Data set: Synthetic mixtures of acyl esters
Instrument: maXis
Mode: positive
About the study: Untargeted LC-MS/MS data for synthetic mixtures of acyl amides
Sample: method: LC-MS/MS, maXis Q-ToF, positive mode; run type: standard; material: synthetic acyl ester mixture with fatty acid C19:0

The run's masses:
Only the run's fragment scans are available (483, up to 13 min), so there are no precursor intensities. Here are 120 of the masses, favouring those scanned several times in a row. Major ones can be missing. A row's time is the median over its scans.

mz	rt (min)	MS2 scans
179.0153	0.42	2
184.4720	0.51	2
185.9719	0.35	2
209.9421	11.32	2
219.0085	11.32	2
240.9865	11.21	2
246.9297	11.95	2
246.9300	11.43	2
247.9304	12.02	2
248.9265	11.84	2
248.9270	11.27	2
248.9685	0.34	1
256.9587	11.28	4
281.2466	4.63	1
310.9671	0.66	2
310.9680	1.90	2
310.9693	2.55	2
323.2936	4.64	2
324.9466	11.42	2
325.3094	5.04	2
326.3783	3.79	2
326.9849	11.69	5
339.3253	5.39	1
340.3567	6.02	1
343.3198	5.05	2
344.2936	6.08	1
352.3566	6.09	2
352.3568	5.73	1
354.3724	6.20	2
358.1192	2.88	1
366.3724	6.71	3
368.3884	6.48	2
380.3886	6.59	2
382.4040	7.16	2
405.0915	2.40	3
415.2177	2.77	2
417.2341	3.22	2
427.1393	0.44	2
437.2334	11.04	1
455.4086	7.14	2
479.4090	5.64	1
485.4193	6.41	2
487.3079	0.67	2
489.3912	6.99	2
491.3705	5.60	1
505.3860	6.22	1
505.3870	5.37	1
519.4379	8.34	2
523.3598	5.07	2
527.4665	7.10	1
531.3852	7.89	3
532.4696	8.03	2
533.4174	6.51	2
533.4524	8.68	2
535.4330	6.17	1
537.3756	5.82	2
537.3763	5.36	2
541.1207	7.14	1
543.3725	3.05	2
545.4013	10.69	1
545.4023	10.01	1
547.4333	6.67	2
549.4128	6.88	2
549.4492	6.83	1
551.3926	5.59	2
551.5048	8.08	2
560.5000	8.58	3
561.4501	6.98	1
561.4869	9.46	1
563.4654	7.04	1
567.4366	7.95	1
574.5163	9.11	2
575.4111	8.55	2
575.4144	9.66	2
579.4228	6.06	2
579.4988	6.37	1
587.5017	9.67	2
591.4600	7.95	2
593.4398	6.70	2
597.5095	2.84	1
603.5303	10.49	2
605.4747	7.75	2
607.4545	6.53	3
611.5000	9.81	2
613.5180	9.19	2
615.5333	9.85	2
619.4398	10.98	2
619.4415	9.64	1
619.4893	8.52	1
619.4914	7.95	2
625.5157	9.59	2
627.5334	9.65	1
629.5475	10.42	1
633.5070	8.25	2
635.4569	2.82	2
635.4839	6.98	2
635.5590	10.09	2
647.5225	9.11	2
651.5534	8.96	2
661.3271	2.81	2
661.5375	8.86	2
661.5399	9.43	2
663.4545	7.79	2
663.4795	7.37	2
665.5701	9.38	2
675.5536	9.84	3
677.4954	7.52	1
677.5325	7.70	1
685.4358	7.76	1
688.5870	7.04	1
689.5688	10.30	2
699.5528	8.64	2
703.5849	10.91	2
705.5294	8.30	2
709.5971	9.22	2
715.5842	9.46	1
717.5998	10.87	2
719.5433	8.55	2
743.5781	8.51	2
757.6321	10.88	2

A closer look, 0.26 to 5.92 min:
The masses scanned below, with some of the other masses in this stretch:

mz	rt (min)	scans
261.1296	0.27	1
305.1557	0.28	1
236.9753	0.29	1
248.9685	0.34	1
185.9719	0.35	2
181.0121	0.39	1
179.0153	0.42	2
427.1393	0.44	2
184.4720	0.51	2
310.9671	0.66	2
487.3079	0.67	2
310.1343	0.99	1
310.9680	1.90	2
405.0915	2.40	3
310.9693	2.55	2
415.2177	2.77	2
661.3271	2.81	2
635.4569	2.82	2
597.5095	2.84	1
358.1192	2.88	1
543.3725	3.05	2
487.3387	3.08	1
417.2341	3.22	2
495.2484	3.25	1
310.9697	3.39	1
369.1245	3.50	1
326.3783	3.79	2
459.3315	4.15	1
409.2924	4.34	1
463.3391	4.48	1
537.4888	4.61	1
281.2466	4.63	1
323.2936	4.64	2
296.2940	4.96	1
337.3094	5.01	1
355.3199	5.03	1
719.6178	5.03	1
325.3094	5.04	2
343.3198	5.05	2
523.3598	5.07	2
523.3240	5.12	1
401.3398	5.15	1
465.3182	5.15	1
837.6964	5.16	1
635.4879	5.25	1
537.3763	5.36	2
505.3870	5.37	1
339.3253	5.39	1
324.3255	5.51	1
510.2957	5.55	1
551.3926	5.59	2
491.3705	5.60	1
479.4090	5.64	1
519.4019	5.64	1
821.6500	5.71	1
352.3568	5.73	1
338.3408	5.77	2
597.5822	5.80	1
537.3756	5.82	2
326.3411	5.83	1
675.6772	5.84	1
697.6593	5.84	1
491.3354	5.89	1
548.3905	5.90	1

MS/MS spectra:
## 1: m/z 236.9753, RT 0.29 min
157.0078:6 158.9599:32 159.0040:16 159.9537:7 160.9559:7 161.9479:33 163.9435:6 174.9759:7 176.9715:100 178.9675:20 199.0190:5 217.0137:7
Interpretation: Likely inorganic or metal-containing ion. Confidence 0.80.

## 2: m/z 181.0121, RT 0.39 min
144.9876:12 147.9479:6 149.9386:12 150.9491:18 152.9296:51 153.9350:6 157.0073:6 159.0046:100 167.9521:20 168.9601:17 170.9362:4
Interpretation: Likely inorganic or metal-containing ion. Confidence 0.80.

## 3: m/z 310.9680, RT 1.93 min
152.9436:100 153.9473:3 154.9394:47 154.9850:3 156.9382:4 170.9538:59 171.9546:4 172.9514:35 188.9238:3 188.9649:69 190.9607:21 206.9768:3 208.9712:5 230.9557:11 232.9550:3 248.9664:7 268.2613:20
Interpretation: Likely inorganic or metal-containing ion. Confidence 0.80.

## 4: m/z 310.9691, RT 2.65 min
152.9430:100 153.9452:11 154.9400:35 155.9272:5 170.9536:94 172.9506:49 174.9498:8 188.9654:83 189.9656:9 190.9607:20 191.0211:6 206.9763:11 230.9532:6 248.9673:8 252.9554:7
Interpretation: Likely inorganic or metal-containing ion. Confidence 0.80.

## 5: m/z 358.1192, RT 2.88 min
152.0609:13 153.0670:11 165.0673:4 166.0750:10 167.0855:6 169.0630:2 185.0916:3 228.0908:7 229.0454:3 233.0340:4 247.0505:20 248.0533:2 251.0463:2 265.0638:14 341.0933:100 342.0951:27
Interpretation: Tentative formulas, best first: C16H21N3NaO3S+, score 0.51; C18H17FN3O4+, score 0.35. The first would be C16H21N3O3S as [M+Na]+. Under C16H21N3NaO3S+: peaks explained: 341.0933 C16H18N2NaO3S+, 265.0638 C12H13N2O3S+, 247.0505 C10H12N2NaO2S+, 233.0340 C9H10N2NaO2S+.

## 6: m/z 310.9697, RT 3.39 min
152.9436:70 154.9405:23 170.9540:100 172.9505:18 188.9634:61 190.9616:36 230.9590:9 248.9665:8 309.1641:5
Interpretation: Likely inorganic or metal-containing ion. Confidence 0.80.

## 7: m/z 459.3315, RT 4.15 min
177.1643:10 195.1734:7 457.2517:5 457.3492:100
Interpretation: Best ion formula, uncertain: C25H47O7+. This ion alone may not settle the call. Much of the strong signal is not assigned to this ion.

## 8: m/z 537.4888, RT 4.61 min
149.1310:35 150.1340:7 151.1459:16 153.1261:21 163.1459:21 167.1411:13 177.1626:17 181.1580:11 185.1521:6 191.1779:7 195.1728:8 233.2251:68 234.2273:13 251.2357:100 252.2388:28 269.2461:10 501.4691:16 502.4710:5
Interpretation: [M+H]+ of *OC(CCCCCCCCCCCCCC)CC(=O)O with * = one 17:1 acyl chain, C34H64O4; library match, given at the level the spectrum supports.
Peak formulas, by exact mass: 177.1626 C13H21+ | 181.1580 C12H21O+ | 233.2251 C17H29+ | 251.2357 C17H31O+ | 269.2461 C17H33O2+

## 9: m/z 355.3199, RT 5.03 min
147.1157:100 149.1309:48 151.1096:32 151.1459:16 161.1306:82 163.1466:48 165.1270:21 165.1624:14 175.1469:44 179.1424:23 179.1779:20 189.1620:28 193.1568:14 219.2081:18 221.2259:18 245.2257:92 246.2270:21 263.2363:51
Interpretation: Best ion formula, uncertain: C22H43O3+. A better scan would help confirm this. Much of the strong signal is not assigned to this ion.

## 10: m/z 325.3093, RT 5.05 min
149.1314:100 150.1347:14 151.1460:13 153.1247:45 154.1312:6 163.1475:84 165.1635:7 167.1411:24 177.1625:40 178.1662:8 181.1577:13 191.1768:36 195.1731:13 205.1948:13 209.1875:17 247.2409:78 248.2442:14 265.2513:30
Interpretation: By mass alone: 165.1635 C12H21+.

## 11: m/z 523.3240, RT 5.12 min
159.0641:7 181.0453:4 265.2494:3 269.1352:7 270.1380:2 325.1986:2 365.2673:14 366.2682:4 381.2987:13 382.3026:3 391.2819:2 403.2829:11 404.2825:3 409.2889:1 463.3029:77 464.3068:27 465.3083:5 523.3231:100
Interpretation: [M+Na]+ of C27H48O8; a weak lead is 2,3-diacetyloxypropyl 12-acetyloxyoctadecanoate, CCCCCCC(CCCCCCCCCCC(=O)OCC(COC(C)=O)OC(C)=O)OC(C)=O or something close to it. Confidence 0.52.
Peak formulas, by exact mass: 159.0641 C7H11O4+ | 269.1352 C12H22NaO5+ | 381.2987 C23H41O4+ | 463.3029 C25H44NaO6+ (C2H4O2 lost) | 523.3231 C27H48NaO8+ (precursor)
Structure candidates for C27H48O8 [M+Na]+, most likely first: 2,3-diacetyloxypropyl 12-acetyloxyoctadecanoate, CCCCCCC(CCCCCCCCCCC(=O)OCC(COC(C)=O)OC(C)=O)OC(C)=O: 0.37 | 1,3-diacetyloxypropan-2-yl 12-acetyloxyoctadecanoate, CCCCCCC(CCCCCCCCCCC(=O)OC(COC(C)=O)COC(C)=O)OC(C)=O: 0.07 | CCCCCCCC(CCCCCCCCCC(=O)OCC(COC(C)=O)OC(C)=O)OC(C)=O: 0.06 | 2,3-diacetyloxypropyl 3-acetyloxyoctadecanoate, CCCCCCCCCCCCCCCC(CC(=O)OCC(COC(C)=O)OC(C)=O)OC(C)=O: 0.03 | not listed: 0.47

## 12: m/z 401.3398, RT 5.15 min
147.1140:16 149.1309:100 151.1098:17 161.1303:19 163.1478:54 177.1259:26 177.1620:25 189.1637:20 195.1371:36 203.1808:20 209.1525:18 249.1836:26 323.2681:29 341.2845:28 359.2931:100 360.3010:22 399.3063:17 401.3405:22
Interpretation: Neutral losses: C3H6 to 359.2931. By mass alone: 163.1478 C12H19+.

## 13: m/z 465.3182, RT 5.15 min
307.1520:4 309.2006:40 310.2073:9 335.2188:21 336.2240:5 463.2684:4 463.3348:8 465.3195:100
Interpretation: Best ion formula, uncertain: C25H46NaO6+. A better scan would help confirm this.

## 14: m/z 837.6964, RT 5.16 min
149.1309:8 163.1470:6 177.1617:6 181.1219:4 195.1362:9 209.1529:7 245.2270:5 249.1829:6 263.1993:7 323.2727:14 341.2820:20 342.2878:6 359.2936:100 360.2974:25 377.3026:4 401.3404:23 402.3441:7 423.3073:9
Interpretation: Best ion formula, uncertain: C54H93O6+. Confidence 0.51.
Peak formulas, by exact mass: 163.1470 C12H19+ | 181.1219 C11H17O2+ | 209.1529 C13H21O2+ | 245.2270 C18H29+ | 263.1993 C17H27O2+ | 323.2727 C24H35+ | 341.2820 C24H37O+ | 359.2936 C24H39O2+ | 377.3026 C24H41O3+ | 401.3404 C27H45O2+

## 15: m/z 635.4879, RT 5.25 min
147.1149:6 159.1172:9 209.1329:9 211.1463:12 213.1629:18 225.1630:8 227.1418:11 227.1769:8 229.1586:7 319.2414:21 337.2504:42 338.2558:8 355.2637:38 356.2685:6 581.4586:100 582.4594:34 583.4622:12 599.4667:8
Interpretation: Best ion formula, uncertain: C38H67O7+.

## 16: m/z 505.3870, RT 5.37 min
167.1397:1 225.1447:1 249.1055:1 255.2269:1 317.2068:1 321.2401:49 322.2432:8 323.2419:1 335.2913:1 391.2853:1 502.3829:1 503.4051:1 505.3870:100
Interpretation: Tentative formulas, best first: C29H54NaO5+, score 0.09.

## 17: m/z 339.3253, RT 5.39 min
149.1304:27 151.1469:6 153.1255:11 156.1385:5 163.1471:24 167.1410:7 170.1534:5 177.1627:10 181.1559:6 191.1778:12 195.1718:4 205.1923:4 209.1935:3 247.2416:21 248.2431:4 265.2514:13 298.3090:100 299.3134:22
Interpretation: The ion is C22H43O2+. A better scan would help confirm this. Much of the strong signal is not assigned to this ion.

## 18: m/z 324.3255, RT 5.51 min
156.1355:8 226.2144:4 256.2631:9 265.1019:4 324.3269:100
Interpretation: Best ion formula, uncertain: C21H42NO+.

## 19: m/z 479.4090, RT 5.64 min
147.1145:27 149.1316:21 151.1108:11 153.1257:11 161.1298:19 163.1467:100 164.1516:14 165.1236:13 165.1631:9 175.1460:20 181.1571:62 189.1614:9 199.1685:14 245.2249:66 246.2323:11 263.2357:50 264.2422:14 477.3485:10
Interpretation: The ion is C30H55O4+. A better scan would help confirm this.

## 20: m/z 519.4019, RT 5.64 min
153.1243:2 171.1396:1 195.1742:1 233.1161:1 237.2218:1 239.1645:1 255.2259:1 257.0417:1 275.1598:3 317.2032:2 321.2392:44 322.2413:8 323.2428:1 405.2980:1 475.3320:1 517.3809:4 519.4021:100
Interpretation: Best ion formula, uncertain: C32H55O5+. A better scan would help confirm this.

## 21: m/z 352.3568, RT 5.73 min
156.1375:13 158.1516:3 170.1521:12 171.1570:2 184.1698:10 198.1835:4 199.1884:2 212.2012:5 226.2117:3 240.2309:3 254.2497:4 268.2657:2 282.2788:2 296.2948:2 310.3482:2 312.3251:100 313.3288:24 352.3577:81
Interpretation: Best ion formula, uncertain: C23H46NO+. A better scan would help confirm this. Confidence 0.76.
Peak formulas, by exact mass: 156.1375 C9H18NO+ | 184.1698 C11H22NO+ | 212.2012 C13H26NO+ | 312.3251 C20H42NO+ (C3H4 lost) | 352.3577 C23H46NO+ (precursor)

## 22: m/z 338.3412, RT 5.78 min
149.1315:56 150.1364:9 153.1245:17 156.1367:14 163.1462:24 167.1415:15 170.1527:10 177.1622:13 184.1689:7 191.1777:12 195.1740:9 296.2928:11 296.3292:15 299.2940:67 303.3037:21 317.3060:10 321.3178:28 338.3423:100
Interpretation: The ion is C22H44NO+. A better scan would help confirm this.

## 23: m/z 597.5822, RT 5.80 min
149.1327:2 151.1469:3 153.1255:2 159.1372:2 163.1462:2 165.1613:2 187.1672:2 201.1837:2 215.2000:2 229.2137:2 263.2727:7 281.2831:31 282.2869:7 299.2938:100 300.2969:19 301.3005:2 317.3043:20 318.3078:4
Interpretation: The ion is C38H77O4+. Confidence 0.98.
Peak formulas, by exact mass: 263.2727 C19H35+ | 281.2831 C19H37O+ | 299.2938 C19H39O2+ | 317.3043 C19H41O3+

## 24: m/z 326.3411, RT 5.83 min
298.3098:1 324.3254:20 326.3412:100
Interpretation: The ion is C21H44NO+. A better scan would help confirm this.

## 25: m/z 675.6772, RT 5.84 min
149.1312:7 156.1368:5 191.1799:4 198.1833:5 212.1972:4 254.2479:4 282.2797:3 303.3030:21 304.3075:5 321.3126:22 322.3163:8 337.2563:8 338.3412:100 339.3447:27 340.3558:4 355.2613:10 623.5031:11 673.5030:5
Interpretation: Likely formula C22H43NO ([2M+H]+, ion C44H87N2O2+). This ion alone may not settle the call. Confidence 0.79.
Peak formulas, by exact mass: 149.1312 C11H17+ | 303.3030 C22H39+ | 338.3412 C22H44NO+

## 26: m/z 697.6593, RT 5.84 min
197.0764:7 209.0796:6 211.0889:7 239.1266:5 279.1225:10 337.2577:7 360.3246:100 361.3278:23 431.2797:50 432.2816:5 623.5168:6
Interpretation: Appears at about the same time as scan 25, and the two masses fit one molecule, C22H43NO, as [2M+H]+ there and [2M+Na]+ here. That would make the ion C44H86N2NaO2+.

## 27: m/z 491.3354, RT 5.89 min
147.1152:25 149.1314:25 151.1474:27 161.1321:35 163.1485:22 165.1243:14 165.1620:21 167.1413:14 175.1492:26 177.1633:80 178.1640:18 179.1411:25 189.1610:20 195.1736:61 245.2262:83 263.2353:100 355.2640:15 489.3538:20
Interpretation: Likely formula C27H48O6 ([M+Na]+, ion C27H48NaO6+). A better scan would help confirm this. Confidence 0.78.
Peak formulas, by exact mass: 149.1314 C11H17+ | 151.1474 C11H19+ | 161.1321 C12H17+ | 163.1485 C12H19+ | 165.1243 C9H18NaO+ | 167.1413 C9H20NaO+ | 177.1633 C13H21+ | 179.1411 C10H20NaO+ | 195.1736 C13H23O+ | 245.2262 C18H29+ | 355.2640 C24H35O2+

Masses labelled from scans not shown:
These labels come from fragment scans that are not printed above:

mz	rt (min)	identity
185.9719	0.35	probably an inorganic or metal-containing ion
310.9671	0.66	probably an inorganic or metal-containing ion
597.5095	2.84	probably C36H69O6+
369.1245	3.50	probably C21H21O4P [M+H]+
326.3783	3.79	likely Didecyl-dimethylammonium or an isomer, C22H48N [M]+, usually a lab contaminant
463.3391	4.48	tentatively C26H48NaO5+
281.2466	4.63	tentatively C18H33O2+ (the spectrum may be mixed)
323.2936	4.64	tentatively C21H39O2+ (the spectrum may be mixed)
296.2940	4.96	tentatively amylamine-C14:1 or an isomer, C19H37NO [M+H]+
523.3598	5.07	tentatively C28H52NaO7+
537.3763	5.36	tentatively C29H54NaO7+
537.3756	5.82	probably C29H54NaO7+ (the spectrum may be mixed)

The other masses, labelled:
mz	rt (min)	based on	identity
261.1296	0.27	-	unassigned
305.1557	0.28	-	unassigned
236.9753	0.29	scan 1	probably an inorganic or metal-containing ion
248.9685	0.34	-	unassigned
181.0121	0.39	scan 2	probably an inorganic or metal-containing ion
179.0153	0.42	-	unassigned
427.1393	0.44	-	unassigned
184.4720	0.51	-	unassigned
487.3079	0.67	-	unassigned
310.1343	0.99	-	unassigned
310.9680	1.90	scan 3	probably an inorganic or metal-containing ion
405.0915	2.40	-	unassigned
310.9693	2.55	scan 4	probably an inorganic or metal-containing ion
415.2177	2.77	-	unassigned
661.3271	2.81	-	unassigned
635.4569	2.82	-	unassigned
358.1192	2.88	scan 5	unassigned
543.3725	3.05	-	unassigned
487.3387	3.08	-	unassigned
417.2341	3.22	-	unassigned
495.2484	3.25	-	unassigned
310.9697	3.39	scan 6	probably an inorganic or metal-containing ion
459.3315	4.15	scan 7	tentatively C25H47O7+ (the spectrum may be mixed)
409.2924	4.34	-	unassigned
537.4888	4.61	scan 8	probably C34H64O4 [M+H]+
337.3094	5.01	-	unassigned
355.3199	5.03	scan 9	tentatively C22H43O3+ (the spectrum may be mixed)
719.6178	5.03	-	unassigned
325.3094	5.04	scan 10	unassigned
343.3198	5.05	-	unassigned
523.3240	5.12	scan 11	tentatively 2,3-diacetyloxypropyl 12-acetyloxyoctadecanoate or an isomer, C27H48O8 [M+Na]+
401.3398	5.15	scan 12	unassigned
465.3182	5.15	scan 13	tentatively C25H46NaO6+
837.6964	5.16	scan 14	tentatively C54H93O6+
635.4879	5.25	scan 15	tentatively C38H67O7+
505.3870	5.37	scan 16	unassigned
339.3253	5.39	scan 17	probably C22H43O2+ (the spectrum may be mixed)
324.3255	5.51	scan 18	tentatively C21H42NO+
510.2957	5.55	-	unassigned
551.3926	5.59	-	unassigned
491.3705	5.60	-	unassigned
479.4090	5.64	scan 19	probably C30H55O4+
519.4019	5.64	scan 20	tentatively C32H55O5+
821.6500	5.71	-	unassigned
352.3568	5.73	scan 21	tentatively C23H46NO+
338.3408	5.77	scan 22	probably C22H44NO+
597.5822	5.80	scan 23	C38H77O4+
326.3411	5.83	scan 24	probably C21H44NO+
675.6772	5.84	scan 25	probably C22H43NO [2M+H]+
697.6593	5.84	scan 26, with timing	probably [2M+Na]+ of the molecule that gives 675.6772 (C22H43NO)
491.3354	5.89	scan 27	probably C27H48O6 [M+Na]+
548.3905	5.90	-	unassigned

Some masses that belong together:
- At 5.84 min, 2 masses probably come from one molecule, C22H43NO: 675.6772 [2M+H]+ and 697.6593 [2M+Na]+.